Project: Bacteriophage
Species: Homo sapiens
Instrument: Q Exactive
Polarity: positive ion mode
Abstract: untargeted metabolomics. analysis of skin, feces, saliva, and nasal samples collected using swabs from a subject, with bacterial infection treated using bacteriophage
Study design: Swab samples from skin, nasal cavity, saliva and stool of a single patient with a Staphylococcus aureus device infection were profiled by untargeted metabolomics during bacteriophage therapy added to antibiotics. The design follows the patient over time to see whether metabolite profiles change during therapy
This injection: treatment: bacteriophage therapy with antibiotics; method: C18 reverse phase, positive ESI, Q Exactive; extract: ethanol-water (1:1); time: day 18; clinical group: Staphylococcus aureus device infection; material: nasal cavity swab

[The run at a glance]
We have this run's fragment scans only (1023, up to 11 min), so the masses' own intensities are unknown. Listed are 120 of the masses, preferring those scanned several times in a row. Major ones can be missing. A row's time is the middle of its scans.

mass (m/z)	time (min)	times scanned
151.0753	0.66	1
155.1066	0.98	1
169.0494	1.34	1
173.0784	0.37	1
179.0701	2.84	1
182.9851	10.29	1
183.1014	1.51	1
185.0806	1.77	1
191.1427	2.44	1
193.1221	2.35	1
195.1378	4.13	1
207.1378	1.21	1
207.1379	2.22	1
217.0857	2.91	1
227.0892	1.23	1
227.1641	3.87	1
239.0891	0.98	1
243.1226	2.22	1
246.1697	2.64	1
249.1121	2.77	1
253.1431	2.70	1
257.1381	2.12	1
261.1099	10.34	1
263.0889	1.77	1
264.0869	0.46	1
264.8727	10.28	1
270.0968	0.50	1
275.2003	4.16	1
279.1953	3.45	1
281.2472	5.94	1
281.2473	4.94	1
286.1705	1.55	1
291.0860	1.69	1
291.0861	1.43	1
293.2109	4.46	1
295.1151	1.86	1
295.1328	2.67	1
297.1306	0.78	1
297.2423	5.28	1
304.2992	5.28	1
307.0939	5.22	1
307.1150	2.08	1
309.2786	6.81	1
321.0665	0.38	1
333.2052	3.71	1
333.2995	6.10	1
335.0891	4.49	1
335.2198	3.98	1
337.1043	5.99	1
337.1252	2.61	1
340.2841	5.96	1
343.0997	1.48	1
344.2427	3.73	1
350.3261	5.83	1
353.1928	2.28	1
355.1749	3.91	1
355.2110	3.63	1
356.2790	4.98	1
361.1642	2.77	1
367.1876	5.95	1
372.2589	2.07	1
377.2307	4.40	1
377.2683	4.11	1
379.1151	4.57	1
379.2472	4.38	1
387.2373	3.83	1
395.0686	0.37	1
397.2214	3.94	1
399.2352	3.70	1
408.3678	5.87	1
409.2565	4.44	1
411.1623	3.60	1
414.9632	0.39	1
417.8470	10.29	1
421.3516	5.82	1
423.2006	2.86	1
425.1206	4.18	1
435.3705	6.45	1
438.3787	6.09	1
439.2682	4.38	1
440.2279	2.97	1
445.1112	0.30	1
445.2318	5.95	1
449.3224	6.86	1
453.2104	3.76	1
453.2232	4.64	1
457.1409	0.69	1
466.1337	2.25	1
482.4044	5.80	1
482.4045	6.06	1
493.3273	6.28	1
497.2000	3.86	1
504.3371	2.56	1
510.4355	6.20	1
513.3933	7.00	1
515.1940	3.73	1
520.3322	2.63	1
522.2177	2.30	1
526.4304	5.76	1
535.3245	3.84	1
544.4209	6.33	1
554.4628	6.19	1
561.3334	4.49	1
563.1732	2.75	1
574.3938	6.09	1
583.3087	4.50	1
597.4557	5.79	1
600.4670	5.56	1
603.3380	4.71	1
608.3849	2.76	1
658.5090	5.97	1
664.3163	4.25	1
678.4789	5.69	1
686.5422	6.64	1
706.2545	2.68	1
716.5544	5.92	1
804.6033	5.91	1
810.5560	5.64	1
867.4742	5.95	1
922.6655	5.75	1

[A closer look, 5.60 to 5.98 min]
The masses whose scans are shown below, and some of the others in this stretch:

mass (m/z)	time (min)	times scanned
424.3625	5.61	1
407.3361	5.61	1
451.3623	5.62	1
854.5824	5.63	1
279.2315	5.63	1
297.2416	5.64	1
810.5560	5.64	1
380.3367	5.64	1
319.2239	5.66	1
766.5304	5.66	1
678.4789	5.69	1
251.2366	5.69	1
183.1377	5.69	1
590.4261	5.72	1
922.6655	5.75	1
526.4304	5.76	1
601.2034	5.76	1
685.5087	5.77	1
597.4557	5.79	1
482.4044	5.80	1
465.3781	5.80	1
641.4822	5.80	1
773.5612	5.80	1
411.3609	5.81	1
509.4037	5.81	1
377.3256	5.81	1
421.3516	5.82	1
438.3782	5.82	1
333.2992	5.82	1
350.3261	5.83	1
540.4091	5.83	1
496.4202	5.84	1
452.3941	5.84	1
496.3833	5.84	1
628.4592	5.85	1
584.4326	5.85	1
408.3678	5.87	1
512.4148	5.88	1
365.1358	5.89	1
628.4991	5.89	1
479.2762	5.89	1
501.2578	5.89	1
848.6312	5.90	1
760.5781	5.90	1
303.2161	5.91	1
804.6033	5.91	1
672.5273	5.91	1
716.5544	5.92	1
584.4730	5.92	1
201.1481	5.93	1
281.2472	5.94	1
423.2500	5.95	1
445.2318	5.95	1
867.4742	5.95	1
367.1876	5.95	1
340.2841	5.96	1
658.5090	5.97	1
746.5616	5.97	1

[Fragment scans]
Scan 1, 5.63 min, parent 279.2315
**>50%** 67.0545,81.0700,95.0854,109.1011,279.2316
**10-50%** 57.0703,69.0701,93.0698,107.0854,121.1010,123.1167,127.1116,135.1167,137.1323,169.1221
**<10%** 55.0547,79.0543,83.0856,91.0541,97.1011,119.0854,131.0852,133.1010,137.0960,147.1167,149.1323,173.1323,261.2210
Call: Composition C18H31O2+; not identified further. Estimated probability 1.00. Class: Fatty Acyls.
Fragment ions:
- 279.2316: C18H31O2+ precursor
- 261.2210: C18H29O+ loss of H2O
- 169.1221: C10H17O2+
- 149.1323: C11H17+
- 147.1167: C11H15+
- 137.1323: C10H17+
- 137.0960: C9H13O+
- 135.1167: C10H15+
- 133.1010: C10H13+
- 127.1116: C8H15O+
- 123.1167: C9H15+
- 121.1010: C9H13+
- 119.0854: C9H11+
- 109.1011: C8H13+
- 107.0854: C8H11+
- 97.1011: C7H13+
- 95.0854: C7H11+
- 93.0698: C7H9+
- 83.0856: C6H11+
- 81.0700: C6H9+
- 79.0543: C6H7+
- 69.0701: C5H9+
- 67.0545: C5H7+
- 57.0703: C4H9+
- 55.0547: C4H7+

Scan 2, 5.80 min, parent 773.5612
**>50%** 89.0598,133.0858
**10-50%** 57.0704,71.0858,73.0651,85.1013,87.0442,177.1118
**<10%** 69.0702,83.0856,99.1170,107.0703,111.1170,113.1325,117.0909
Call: Tentative composition C39H81O14+. Estimated probability 0.82. Class: Organooxygen compounds.
Fragment ions:
- 177.1118: C8H17O4+
- 133.0858: C6H13O3+
- 117.0909: C6H13O2+
- 111.1170: C8H15+
- 107.0703: C4H11O3+
- 99.1170: C7H15+
- 89.0598: C4H9O2+
- 87.0442: C4H7O2+
- 85.1013: C6H13+
- 73.0651: C4H9O+
- 71.0858: C5H11+
- 69.0702: C5H9+
- 57.0704: C4H9+

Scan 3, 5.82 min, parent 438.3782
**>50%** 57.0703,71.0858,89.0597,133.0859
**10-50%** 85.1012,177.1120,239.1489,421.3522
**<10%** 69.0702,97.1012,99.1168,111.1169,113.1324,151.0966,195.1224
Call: Likely formula C23H48O6 ([M+NH4]+, ion C23H52NO6+). Estimated probability 0.99. Class: Organooxygen compounds.
Fragment ions:
- 421.3522: C23H49O6+ loss of NH3
- 239.1489: C10H23O6+
- 151.0966: C6H15O4+
- 113.1324: C8H17+
- 99.1168: C7H15+
- 85.1012: C6H13+
- 71.0858: C5H11+
- 69.0702: C5H9+
- 57.0703: C4H9+

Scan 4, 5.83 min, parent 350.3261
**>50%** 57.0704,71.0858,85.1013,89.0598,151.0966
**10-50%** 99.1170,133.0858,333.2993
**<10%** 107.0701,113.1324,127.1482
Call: [M+NH4]+ of C19H40O4; a weak lead is 2-[2-(2-tridecoxyethoxy)ethoxy]ethanol, CCCCCCCCCCCCCOCCOCCOCCO or something close to it. Estimated probability 0.58. Class: Organooxygen compounds.
Fragment ions:
- 333.2993: C19H41O4+ loss of NH3
- 151.0966: C6H15O4+
- 113.1324: C8H17+
- 107.0701: C4H11O3+
- 99.1170: C7H15+
- 85.1013: C6H13+
- 71.0858: C5H11+
- 57.0704: C4H9+

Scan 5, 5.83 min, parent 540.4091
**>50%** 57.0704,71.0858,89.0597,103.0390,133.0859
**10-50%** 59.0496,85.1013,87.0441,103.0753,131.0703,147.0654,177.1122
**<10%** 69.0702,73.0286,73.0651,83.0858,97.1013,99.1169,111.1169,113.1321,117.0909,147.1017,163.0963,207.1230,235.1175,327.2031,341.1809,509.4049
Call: [M+NH4]+ of C27H54O9; a weak lead is CCCCCCCCCCCCCOCCOCCOCCOCCOCCOCCOCC(=O)O or something close to it. Estimated probability 0.68. Class: Carboxylic acids and derivatives.
Fragment ions:
- 341.1809: C14H29O9+
- 235.1175: C10H19O6+
- 207.1230: C9H19O5+
- 177.1122: C8H17O4+
- 163.0963: C7H15O4+
- 147.1017: C7H15O3+
- 147.0654: C6H11O4+
- 133.0859: C6H13O3+
- 131.0703: C6H11O3+
- 117.0909: C6H13O2+
- 113.1321: C8H17+
- 111.1169: C8H15+
- 103.0753: C5H11O2+
- 103.0390: C4H7O3+
- 99.1169: C7H15+
- 97.1013: C7H13+
- 89.0597: C4H9O2+
- 87.0441: C4H7O2+
- 85.1013: C6H13+
- 83.0858: C6H11+
- 73.0651: C4H9O+
- 73.0286: C3H5O2+
- 71.0858: C5H11+
- 69.0702: C5H9+
- 59.0496: C3H7O+
- 57.0704: C4H9+

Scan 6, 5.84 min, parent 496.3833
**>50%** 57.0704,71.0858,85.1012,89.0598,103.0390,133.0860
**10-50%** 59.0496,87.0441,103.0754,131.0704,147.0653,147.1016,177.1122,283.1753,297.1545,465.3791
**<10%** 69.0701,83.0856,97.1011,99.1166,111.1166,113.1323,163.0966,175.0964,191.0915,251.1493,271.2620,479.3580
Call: [M+NH4]+ of C25H50O8; a weak lead is CCCCCCCCCCCCCOCCOCCOCCOCCOCCOCC(=O)O or something close to it. Estimated probability 0.60. Class: Carboxylic acids and derivatives.
Fragment ions:
- 479.3580: C25H51O8+ loss of NH3
- 297.1545: C12H25O8+
- 283.1753: C12H27O7+
- 251.1493: C11H23O6+
- 191.0915: C8H15O5+
- 177.1122: C8H17O4+
- 175.0964: C8H15O4+
- 163.0966: C7H15O4+
- 147.1016: C7H15O3+
- 147.0653: C6H11O4+
- 133.0860: C6H13O3+
- 131.0704: C6H11O3+
- 113.1323: C8H17+
- 111.1166: C8H15+
- 103.0754: C5H11O2+
- 103.0390: C4H7O3+
- 99.1166: C7H15+
- 97.1011: C7H13+
- 89.0598: C4H9O2+
- 87.0441: C4H7O2+
- 85.1012: C6H13+
- 83.0856: C6H11+
- 71.0858: C5H11+
- 69.0701: C5H9+
- 59.0496: C3H7O+
- 57.0704: C4H9+

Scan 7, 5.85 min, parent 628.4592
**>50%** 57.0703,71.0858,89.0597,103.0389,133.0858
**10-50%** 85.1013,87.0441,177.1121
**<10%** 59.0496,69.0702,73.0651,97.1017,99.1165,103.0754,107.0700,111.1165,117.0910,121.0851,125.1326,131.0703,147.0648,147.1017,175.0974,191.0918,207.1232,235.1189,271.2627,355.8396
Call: [M+NH4]+ of C31H62O11; a weak lead is CCCCCCCCCCCCCOCCOCCOCCOCCOCCOCCOCCOCCOCC(=O)O or something close to it. Estimated probability 0.58. Class: Carboxylic acids and derivatives.
Fragment ions:
- 271.2627: C17H35O2+
- 177.1121: C8H17O4+
- 175.0974: C8H15O4+
- 147.1017: C7H15O3+
- 147.0648: C6H11O4+
- 133.0858: C6H13O3+
- 131.0703: C6H11O3+
- 117.0910: C6H13O2+
- 111.1165: C8H15+
- 103.0754: C5H11O2+
- 103.0389: C4H7O3+
- 99.1165: C7H15+
- 89.0597: C4H9O2+
- 87.0441: C4H7O2+
- 85.1013: C6H13+
- 73.0651: C4H9O+
- 71.0858: C5H11+
- 69.0702: C5H9+
- 59.0496: C3H7O+
- 57.0703: C4H9+

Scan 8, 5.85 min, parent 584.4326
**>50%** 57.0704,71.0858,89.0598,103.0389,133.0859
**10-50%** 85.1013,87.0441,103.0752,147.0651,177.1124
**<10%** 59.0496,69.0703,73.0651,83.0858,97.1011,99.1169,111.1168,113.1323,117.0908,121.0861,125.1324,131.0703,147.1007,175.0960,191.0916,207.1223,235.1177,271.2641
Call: Fragments with one fitting formula: 147.0651 C6H11O4+, 133.0859 C6H13O3+, 131.0703 C6H11O3+, 117.0908 C6H13O2+, 113.1323 C8H17+, 111.1168 C8H15+, 103.0752 C5H11O2+, 103.0389 C4H7O3+, 99.1169 C7H15+, 97.1011 C7H13+, 89.0598 C4H9O2+, 87.0441 C4H7O2+, 85.1013 C6H13+, 73.0651 C4H9O+, 71.0858 C5H11+, 69.0703 C5H9+, 59.0496 C3H7O+, 57.0704 C4H9+.

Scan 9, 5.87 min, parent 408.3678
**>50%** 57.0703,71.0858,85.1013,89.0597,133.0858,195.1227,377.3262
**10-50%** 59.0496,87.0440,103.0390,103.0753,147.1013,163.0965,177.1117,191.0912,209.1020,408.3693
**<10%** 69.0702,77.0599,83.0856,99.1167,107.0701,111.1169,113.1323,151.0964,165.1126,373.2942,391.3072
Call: [M+NH4]+ of C22H46O5; a weak lead is 2-[2-[2-(2-tetradecoxyethoxy)ethoxy]ethoxy]ethanol, CCCCCCCCCCCCCCOCCOCCOCCOCCO or something close to it. Estimated probability 0.52. Class: Organooxygen compounds.
Candidates for C22H46O5 [M+NH4]+, with the chance of each:
- 2-[2-[2-(2-tetradecoxyethoxy)ethoxy]ethoxy]ethanol, CCCCCCCCCCCCCCOCCOCCOCCOCCO: 20%
- none of these: 80%
Fragment ions:
- 408.3693: C22H50NO5+ precursor
- 377.3262: C21H45O5+ loss of CH5N
- 195.1227: C8H19O5+
- 165.1126: C7H17O4+
- 163.0965: C7H15O4+
- 151.0964: C6H15O4+
- 147.1013: C7H15O3+
- 113.1323: C8H17+
- 111.1169: C8H15+
- 107.0701: C4H11O3+
- 103.0753: C5H11O2+
- 103.0390: C4H7O3+
- 99.1167: C7H15+
- 87.0440: C4H7O2+
- 85.1013: C6H13+
- 83.0856: C6H11+
- 77.0599: C3H9O2+
- 71.0858: C5H11+
- 69.0702: C5H9+
- 59.0496: C3H7O+
- 57.0703: C4H9+

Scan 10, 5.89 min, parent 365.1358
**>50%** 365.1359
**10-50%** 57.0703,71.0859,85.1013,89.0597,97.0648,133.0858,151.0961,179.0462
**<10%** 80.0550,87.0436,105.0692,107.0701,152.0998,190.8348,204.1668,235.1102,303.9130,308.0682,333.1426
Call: Ranked ion formulas (unconfirmed): C15H26O8P+, score 0.65; C20H22NaO5+, score 0.31. If right, neutral C15H25O8P, [M+H]+. Under C15H26O8P+: assigned product ions: 235.1102 C10H20O4P+, 179.0462 C6H12O4P+, 151.0961 C6H15O4+, 133.0858 C6H13O3+, 107.0701 C4H11O3+, 105.0692 C8H9+, 97.0648 C6H9O+, 89.0597 C4H9O2+, 87.0436 C4H7O2+, 85.1013 C6H13+, 71.0859 C5H11+, 57.0703 C4H9+.

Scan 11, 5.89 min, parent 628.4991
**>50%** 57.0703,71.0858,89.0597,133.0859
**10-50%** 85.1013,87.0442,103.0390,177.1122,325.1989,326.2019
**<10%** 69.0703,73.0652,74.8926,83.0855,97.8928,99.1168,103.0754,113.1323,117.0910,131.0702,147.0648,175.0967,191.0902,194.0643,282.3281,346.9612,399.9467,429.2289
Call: [M+NH4]+ of C32H66O10; a weak lead is CCCCCCCCCCCCCCOCCOCCOCCOCCOCCOCCOCCOCCOCCO or something close to it. Estimated probability 0.51. Class: Organooxygen compounds.
Fragment ions:
- 177.1122: C8H17O4+
- 175.0967: C8H15O4+
- 147.0648: C6H11O4+
- 133.0859: C6H13O3+
- 131.0702: C6H11O3+
- 117.0910: C6H13O2+
- 113.1323: C8H17+
- 103.0754: C5H11O2+
- 103.0390: C4H7O3+
- 99.1168: C7H15+
- 89.0597: C4H9O2+
- 87.0442: C4H7O2+
- 85.1013: C6H13+
- 83.0855: C6H11+
- 73.0652: C4H9O+
- 71.0858: C5H11+
- 69.0703: C5H9+
- 57.0703: C4H9+

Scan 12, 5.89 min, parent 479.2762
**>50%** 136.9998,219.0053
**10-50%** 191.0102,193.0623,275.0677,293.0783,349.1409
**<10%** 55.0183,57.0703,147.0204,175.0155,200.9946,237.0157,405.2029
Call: Ranked ion formulas (unconfirmed): C23H44O8P+, score 0.74; C28H40NaO5+, score 0.13. If right, neutral C23H43O8P, [M+H]+. Under C23H44O8P+: assigned product ions: 349.1409 C15H26O7P+, 293.0783 C11H18O7P+, 237.0157 C7H10O7P+, 219.0053 C7H8O6P+, 200.9946 C7H6O5P+, 193.0623 C7H14O4P+, 191.0102 C6H8O5P+, 147.0204 C5H8O3P+, 136.9998 C3H6O4P+, 55.0183 C3H3O+.

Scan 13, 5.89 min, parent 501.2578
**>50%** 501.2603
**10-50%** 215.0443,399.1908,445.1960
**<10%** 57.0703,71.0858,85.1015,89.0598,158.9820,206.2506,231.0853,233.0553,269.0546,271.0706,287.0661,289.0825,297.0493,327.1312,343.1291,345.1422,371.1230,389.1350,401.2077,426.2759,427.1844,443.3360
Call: Losses from the precursor: C4H8 to 445.1960. Fragments with one fitting formula: 89.0598 C4H9O2+, 85.1015 C6H13+, 71.0858 C5H11+, 57.0703 C4H9+.

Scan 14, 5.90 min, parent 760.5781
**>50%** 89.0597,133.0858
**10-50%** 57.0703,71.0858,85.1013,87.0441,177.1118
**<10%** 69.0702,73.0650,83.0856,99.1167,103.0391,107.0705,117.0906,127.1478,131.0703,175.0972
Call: [M+NH4]+ of C38H78O13; a weak lead is CCCCCCCCCCCCCCOCCOCCOCCOCCOCCOCCOCCOCCOCCOCCOCCOCCO or something close to it. Estimated probability 0.53. Class: Organooxygen compounds.
Fragment ions:
- 177.1118: C8H17O4+
- 133.0858: C6H13O3+
- 131.0703: C6H11O3+
- 117.0906: C6H13O2+
- 107.0705: C4H11O3+
- 99.1167: C7H15+
- 89.0597: C4H9O2+
- 87.0441: C4H7O2+
- 85.1013: C6H13+
- 73.0650: C4H9O+
- 71.0858: C5H11+
- 57.0703: C4H9+

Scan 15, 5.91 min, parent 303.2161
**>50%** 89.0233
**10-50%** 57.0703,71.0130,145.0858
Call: [M+H]+ of C16H30O5; best candidate, uncertain: dibutyl 2-butoxybutanedioate, CCCCOC(=O)CC(OCCCC)C(=O)OCCCC. Estimated probability 0.60.
Candidates for C16H30O5 [M+H]+, with the chance of each:
- dibutyl 2-butoxybutanedioate, CCCCOC(=O)CC(OCCCC)C(=O)OCCCC: 60%
- bis(2-methylpropyl) 2-(2-methylpropoxy)butanedioate, CC(C)COC(=O)CC(OCC(C)C)C(=O)OCC(C)C: 9%
- none of these: 31%
Fragment ions:
- 145.0858: C7H13O3+
- 89.0233: C3H5O3+
- 71.0130: C3H3O2+
- 57.0703: C4H9+

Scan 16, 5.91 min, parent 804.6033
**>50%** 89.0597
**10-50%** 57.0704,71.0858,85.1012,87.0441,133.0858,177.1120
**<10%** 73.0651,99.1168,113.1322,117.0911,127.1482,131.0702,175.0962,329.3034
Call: [M+NH4]+ of C40H82O14; a weak lead is CCCCCCCCCCCCCCOCCOCCOCCOCCOCCOCCOCCOCCOCCOCCOCCOCCOCCO or something close to it. Estimated probability 0.52. Class: Organooxygen compounds.
Fragment ions:
- 177.1120: C8H17O4+
- 133.0858: C6H13O3+
- 131.0702: C6H11O3+
- 117.0911: C6H13O2+
- 99.1168: C7H15+
- 89.0597: C4H9O2+
- 87.0441: C4H7O2+
- 85.1012: C6H13+
- 73.0651: C4H9O+
- 71.0858: C5H11+
- 57.0704: C4H9+

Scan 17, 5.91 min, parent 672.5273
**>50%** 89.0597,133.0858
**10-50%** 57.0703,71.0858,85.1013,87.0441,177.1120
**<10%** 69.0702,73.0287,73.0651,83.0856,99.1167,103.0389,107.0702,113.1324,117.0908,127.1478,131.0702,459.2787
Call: [M+NH4]+ of C34H70O11; a weak lead is CCCCCCCCCCCCCCOCCOCCOCCOCCOCCOCCOCCOCCOCCOCCO or something close to it. Estimated probability 0.59. Class: Organooxygen compounds.
Fragment ions:
- 177.1120: C8H17O4+
- 133.0858: C6H13O3+
- 131.0702: C6H11O3+
- 117.0908: C6H13O2+
- 113.1324: C8H17+
- 103.0389: C4H7O3+
- 99.1167: C7H15+
- 89.0597: C4H9O2+
- 87.0441: C4H7O2+
- 85.1013: C6H13+
- 83.0856: C6H11+
- 73.0651: C4H9O+
- 71.0858: C5H11+
- 69.0702: C5H9+
- 57.0703: C4H9+

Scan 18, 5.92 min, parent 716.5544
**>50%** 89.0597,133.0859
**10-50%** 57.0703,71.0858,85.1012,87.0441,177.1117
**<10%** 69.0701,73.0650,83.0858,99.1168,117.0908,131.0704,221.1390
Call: [M+NH4]+ of C36H74O12; a weak lead is CCCCCCCCCCCCCCOCCOCCOCCOCCOCCOCCOCCOCCOCCOCCOCCO or something close to it. Estimated probability 0.56. Class: Organooxygen compounds.
Fragment ions:
- 177.1117: C8H17O4+
- 133.0859: C6H13O3+
- 131.0704: C6H11O3+
- 117.0908: C6H13O2+
- 99.1168: C7H15+
- 89.0597: C4H9O2+
- 87.0441: C4H7O2+
- 85.1012: C6H13+
- 83.0858: C6H11+
- 73.0650: C4H9O+
- 71.0858: C5H11+
- 57.0703: C4H9+

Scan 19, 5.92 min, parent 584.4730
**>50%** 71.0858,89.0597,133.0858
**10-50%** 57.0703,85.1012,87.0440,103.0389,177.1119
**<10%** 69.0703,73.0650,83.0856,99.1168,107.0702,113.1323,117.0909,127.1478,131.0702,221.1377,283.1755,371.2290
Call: [M+NH4]+ of C30H62O9; a weak lead is CCCCCCCCCCCCCCOCCOCCOCCOCCOCCOCCOCCOCCO or something close to it. Estimated probability 0.51. Class: Organooxygen compounds.
Fragment ions:
- 221.1377: C10H21O5+
- 177.1119: C8H17O4+
- 133.0858: C6H13O3+
- 131.0702: C6H11O3+
- 117.0909: C6H13O2+
- 103.0389: C4H7O3+
- 99.1168: C7H15+
- 89.0597: C4H9O2+
- 87.0440: C4H7O2+
- 85.1012: C6H13+
- 83.0856: C6H11+
- 73.0650: C4H9O+
- 71.0858: C5H11+
- 69.0703: C5H9+
- 57.0703: C4H9+

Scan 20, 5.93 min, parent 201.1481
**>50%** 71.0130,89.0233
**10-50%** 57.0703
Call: Likely formula C11H20O3 ([M+H]+, ion C11H21O3+). Estimated probability 0.88.
Candidates for C11H20O3 [M+H]+, with the chance of each:
- octyl 3-oxopropanoate, CCCCCCCCOC(=O)CC=O: 11%
- butyl 3-butoxyprop-2-enoate, CCCCOC=CC(=O)OCCCC: 9%
- none of these: 80%
Fragment ions:
- 89.0233: C3H5O3+
- 71.0130: C3H3O2+
- 57.0703: C4H9+

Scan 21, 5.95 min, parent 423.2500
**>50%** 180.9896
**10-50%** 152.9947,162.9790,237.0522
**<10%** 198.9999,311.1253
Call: [M+H]+ of C20H39O7P; best candidate, uncertain: dibutyl 2-dibutoxyphosphorylbutanedioate, CCCCOC(=O)CC(C(=O)OCCCC)P(=O)(OCCCC)OCCCC. Estimated probability 0.63. Class: Organic phosphonic acids and derivatives.
Candidates for C20H39O7P [M+H]+, with the chance of each:
- dibutyl 2-dibutoxyphosphorylbutanedioate, CCCCOC(=O)CC(C(=O)OCCCC)P(=O)(OCCCC)OCCCC: 63%
- none of these: 37%
Fragment ions:
- 237.0522: C8H14O6P+
- 198.9999: C4H8O7P+
- 180.9896: C4H6O6P+
- 162.9790: C4H4O5P+
- 152.9947: C3H6O5P+

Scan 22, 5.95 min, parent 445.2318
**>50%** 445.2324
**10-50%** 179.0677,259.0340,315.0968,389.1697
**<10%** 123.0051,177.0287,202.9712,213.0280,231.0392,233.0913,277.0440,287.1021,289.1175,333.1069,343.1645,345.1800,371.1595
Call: Comes out with scan 21, and together they fit one molecule, C20H39O7P, as [M+H]+ there and [M+Na]+ here. [M+Na]+ of C20H39O7P; best candidate, uncertain: dibutyl 2-dibutoxyphosphorylbutanedioate, CCCCOC(=O)CC(C(=O)OCCCC)P(=O)(OCCCC)OCCCC. Estimated probability 0.54. Class: Organic phosphonic acids and derivatives.
Candidates for C20H39O7P [M+Na]+, with the chance of each:
- dibutyl 2-dibutoxyphosphorylbutanedioate, CCCCOC(=O)CC(C(=O)OCCCC)P(=O)(OCCCC)OCCCC: 54%
- CC(C)COC(=O)CC(C(=O)OCC(C)C)P(=O)(OCC(C)C)OCC(C)C (in silico): 6%
- none of these: 40%
Fragment ions:
- 445.2324: C20H39NaO7P+ precursor
- 389.1697: C16H31NaO7P+ loss of C4H8
- 371.1595: C16H29NaO6P+ loss of C4H10O
- 345.1800: C15H31NaO5P+
- 343.1645: C15H29NaO5P+
- 333.1069: C12H23NaO7P+
- 315.0968: C12H21NaO6P+
- 287.1021: C11H21NaO5P+
- 259.0340: C8H13NaO6P+
- 233.0913: C8H19NaO4P+
- 231.0392: C7H13NaO5P+
- 179.0677: C8H12NaO3+
- 177.0287: C4H11NaO4P+
- 123.0051: C4H4NaO3+

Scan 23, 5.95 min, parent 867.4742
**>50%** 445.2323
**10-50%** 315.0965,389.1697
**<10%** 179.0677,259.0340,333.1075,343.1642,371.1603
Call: Comes out with scan 21, and the two masses fit one molecule, C20H39O7P, as [M+H]+ there and [2M+Na]+ here. That would make the ion C40H78NaO14P2+.
Fragment ions:
- 445.2323: C20H39NaO7P+
- 389.1697: C16H31NaO7P+
- 343.1642: C15H29NaO5P+
- 315.0965: C12H21NaO6P+
- 259.0340: C8H13NaO6P+
- 179.0677: C8H12NaO3+

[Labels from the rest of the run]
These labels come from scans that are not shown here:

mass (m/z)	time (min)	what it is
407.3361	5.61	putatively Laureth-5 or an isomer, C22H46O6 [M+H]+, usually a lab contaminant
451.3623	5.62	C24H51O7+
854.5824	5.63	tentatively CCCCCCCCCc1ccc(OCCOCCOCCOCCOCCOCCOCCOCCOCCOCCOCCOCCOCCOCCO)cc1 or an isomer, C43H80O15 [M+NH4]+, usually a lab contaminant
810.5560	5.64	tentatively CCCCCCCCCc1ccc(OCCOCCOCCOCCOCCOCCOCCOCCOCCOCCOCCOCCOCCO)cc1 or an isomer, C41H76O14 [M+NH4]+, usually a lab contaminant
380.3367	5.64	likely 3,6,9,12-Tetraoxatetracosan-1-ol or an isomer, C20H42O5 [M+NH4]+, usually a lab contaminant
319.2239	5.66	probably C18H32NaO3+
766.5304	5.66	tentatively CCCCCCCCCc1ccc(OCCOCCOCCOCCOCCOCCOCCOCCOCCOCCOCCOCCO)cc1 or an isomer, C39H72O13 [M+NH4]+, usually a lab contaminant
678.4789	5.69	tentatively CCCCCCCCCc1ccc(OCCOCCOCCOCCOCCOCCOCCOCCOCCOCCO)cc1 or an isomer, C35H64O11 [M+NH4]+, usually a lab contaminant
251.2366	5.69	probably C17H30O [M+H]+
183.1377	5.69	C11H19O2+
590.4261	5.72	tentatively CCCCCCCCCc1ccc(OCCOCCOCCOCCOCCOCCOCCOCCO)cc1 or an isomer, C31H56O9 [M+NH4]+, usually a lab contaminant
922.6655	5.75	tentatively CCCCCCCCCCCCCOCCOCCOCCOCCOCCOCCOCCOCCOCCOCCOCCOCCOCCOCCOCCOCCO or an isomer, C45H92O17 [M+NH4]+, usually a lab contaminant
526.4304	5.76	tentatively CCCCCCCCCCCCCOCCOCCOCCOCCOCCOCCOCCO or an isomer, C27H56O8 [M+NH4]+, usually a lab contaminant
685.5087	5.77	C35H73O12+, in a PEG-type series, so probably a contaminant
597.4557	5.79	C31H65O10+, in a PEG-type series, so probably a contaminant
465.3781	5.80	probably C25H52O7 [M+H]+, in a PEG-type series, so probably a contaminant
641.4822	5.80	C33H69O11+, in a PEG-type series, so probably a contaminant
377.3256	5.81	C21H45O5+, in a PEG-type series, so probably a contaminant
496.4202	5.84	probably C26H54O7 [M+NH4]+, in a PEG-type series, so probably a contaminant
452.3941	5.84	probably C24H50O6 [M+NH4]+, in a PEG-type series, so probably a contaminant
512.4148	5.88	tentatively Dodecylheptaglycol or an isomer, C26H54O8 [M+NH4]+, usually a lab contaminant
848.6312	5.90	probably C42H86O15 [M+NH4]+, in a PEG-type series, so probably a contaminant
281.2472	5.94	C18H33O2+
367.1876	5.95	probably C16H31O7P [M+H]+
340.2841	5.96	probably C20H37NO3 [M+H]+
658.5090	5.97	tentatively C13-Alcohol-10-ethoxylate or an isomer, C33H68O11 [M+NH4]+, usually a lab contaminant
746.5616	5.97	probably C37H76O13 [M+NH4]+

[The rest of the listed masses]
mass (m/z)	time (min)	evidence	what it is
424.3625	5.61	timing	probably [M+NH4]+ of the molecule that gives 407.3361 (putatively Laureth-5 or an isomer), usually a lab contaminant
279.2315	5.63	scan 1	C18H31O2+
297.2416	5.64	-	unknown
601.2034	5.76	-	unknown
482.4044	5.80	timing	probably [M+NH4]+ of the molecule that gives 465.3781 (C25H52O7), in a PEG-type series, so probably a contaminant
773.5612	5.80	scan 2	tentatively C39H81O14+, in a PEG-type series, so probably a contaminant
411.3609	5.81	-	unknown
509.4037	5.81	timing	probably [M+H]+ of the molecule that gives 526.4304 (tentatively CCCCCCCCCCCCCOCCOCCOCCOCCOCCOCCOCCO or an isomer), usually a lab contaminant
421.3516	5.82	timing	probably [M+H]+ of the molecule that gives 438.3782 (C23H48O6), in a PEG-type series, so probably a contaminant
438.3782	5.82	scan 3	probably C23H48O6 [M+NH4]+, in a PEG-type series, so probably a contaminant
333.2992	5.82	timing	probably [M+H]+ of the molecule that gives 350.3261 (tentatively 2-[2-(2-tridecoxyethoxy)ethoxy]ethanol or an isomer), usually a lab contaminant
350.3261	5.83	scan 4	tentatively 2-[2-(2-tridecoxyethoxy)ethoxy]ethanol or an isomer, C19H40O4 [M+NH4]+, usually a lab contaminant
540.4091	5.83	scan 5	tentatively CCCCCCCCCCCCCOCCOCCOCCOCCOCCOCCOCC(=O)O or an isomer, C27H54O9 [M+NH4]+, usually a lab contaminant
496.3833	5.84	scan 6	tentatively CCCCCCCCCCCCCOCCOCCOCCOCCOCCOCC(=O)O or an isomer, C25H50O8 [M+NH4]+, usually a lab contaminant
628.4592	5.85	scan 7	tentatively CCCCCCCCCCCCCOCCOCCOCCOCCOCCOCCOCCOCCOCC(=O)O or an isomer, C31H62O11 [M+NH4]+, usually a lab contaminant
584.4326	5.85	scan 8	unknown
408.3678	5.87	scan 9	tentatively 2-[2-[2-(2-tetradecoxyethoxy)ethoxy]ethoxy]ethanol or an isomer, C22H46O5 [M+NH4]+, usually a lab contaminant
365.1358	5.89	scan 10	unknown
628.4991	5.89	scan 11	tentatively CCCCCCCCCCCCCCOCCOCCOCCOCCOCCOCCOCCOCCOCCO or an isomer, C32H66O10 [M+NH4]+, usually a lab contaminant
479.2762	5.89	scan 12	unknown
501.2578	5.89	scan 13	unknown
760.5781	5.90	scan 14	tentatively CCCCCCCCCCCCCCOCCOCCOCCOCCOCCOCCOCCOCCOCCOCCOCCOCCO or an isomer, C38H78O13 [M+NH4]+, usually a lab contaminant
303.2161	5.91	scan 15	tentatively dibutyl 2-butoxybutanedioate, C16H30O5 [M+H]+, usually a lab contaminant
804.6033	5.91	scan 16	tentatively CCCCCCCCCCCCCCOCCOCCOCCOCCOCCOCCOCCOCCOCCOCCOCCOCCOCCO or an isomer, C40H82O14 [M+NH4]+, usually a lab contaminant
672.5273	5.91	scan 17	tentatively CCCCCCCCCCCCCCOCCOCCOCCOCCOCCOCCOCCOCCOCCOCCO or an isomer, C34H70O11 [M+NH4]+, usually a lab contaminant
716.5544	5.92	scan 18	tentatively CCCCCCCCCCCCCCOCCOCCOCCOCCOCCOCCOCCOCCOCCOCCOCCO or an isomer, C36H74O12 [M+NH4]+, usually a lab contaminant
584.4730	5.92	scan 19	tentatively CCCCCCCCCCCCCCOCCOCCOCCOCCOCCOCCOCCOCCO or an isomer, C30H62O9 [M+NH4]+, usually a lab contaminant
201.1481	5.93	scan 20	probably C11H20O3 [M+H]+
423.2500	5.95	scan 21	tentatively dibutyl 2-dibutoxyphosphorylbutanedioate, C20H39O7P [M+H]+, usually a lab contaminant
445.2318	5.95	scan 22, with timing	probably [M+Na]+ of the molecule that gives 423.2500 (tentatively dibutyl 2-dibutoxyphosphorylbutanedioate), usually a lab contaminant
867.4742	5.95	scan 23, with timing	probably [2M+Na]+ of the molecule that gives 423.2500 (tentatively dibutyl 2-dibutoxyphosphorylbutanedioate), usually a lab contaminant

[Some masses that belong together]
- At 5.61 min, 2 masses probably come from one molecule, putatively Laureth-5 or an isomer (C22H46O6), usually a lab contaminant: 407.3361 [M+H]+ and 424.3625 [M+NH4]+.
- At 5.76 min, 2 masses probably come from one molecule, tentatively CCCCCCCCCCCCCOCCOCCOCCOCCOCCOCCOCCO or an isomer (C27H56O8), usually a lab contaminant: 526.4304 [M+NH4]+ and 509.4037 [M+H]+.
- At 5.80 min, 2 masses probably come from one molecule, C25H52O7, in a PEG-type series, so probably a contaminant: 465.3781 [M+H]+ and 482.4044 [M+NH4]+.
- At 5.82 min, 2 masses probably come from one molecule, C23H48O6, in a PEG-type series, so probably a contaminant: 438.3782 [M+NH4]+ and 421.3516 [M+H]+.
- At 5.83 min, 2 masses probably come from one molecule, tentatively 2-[2-(2-tridecoxyethoxy)ethoxy]ethanol or an isomer (C19H40O4), usually a lab contaminant: 350.3261 [M+NH4]+ and 333.2992 [M+H]+.
- At 5.95 min, 3 masses probably come from one molecule, tentatively dibutyl 2-dibutoxyphosphorylbutanedioate (C20H39O7P), usually a lab contaminant: 423.2500 [M+H]+, 445.2318 [M+Na]+ and 867.4742 [2M+Na]+.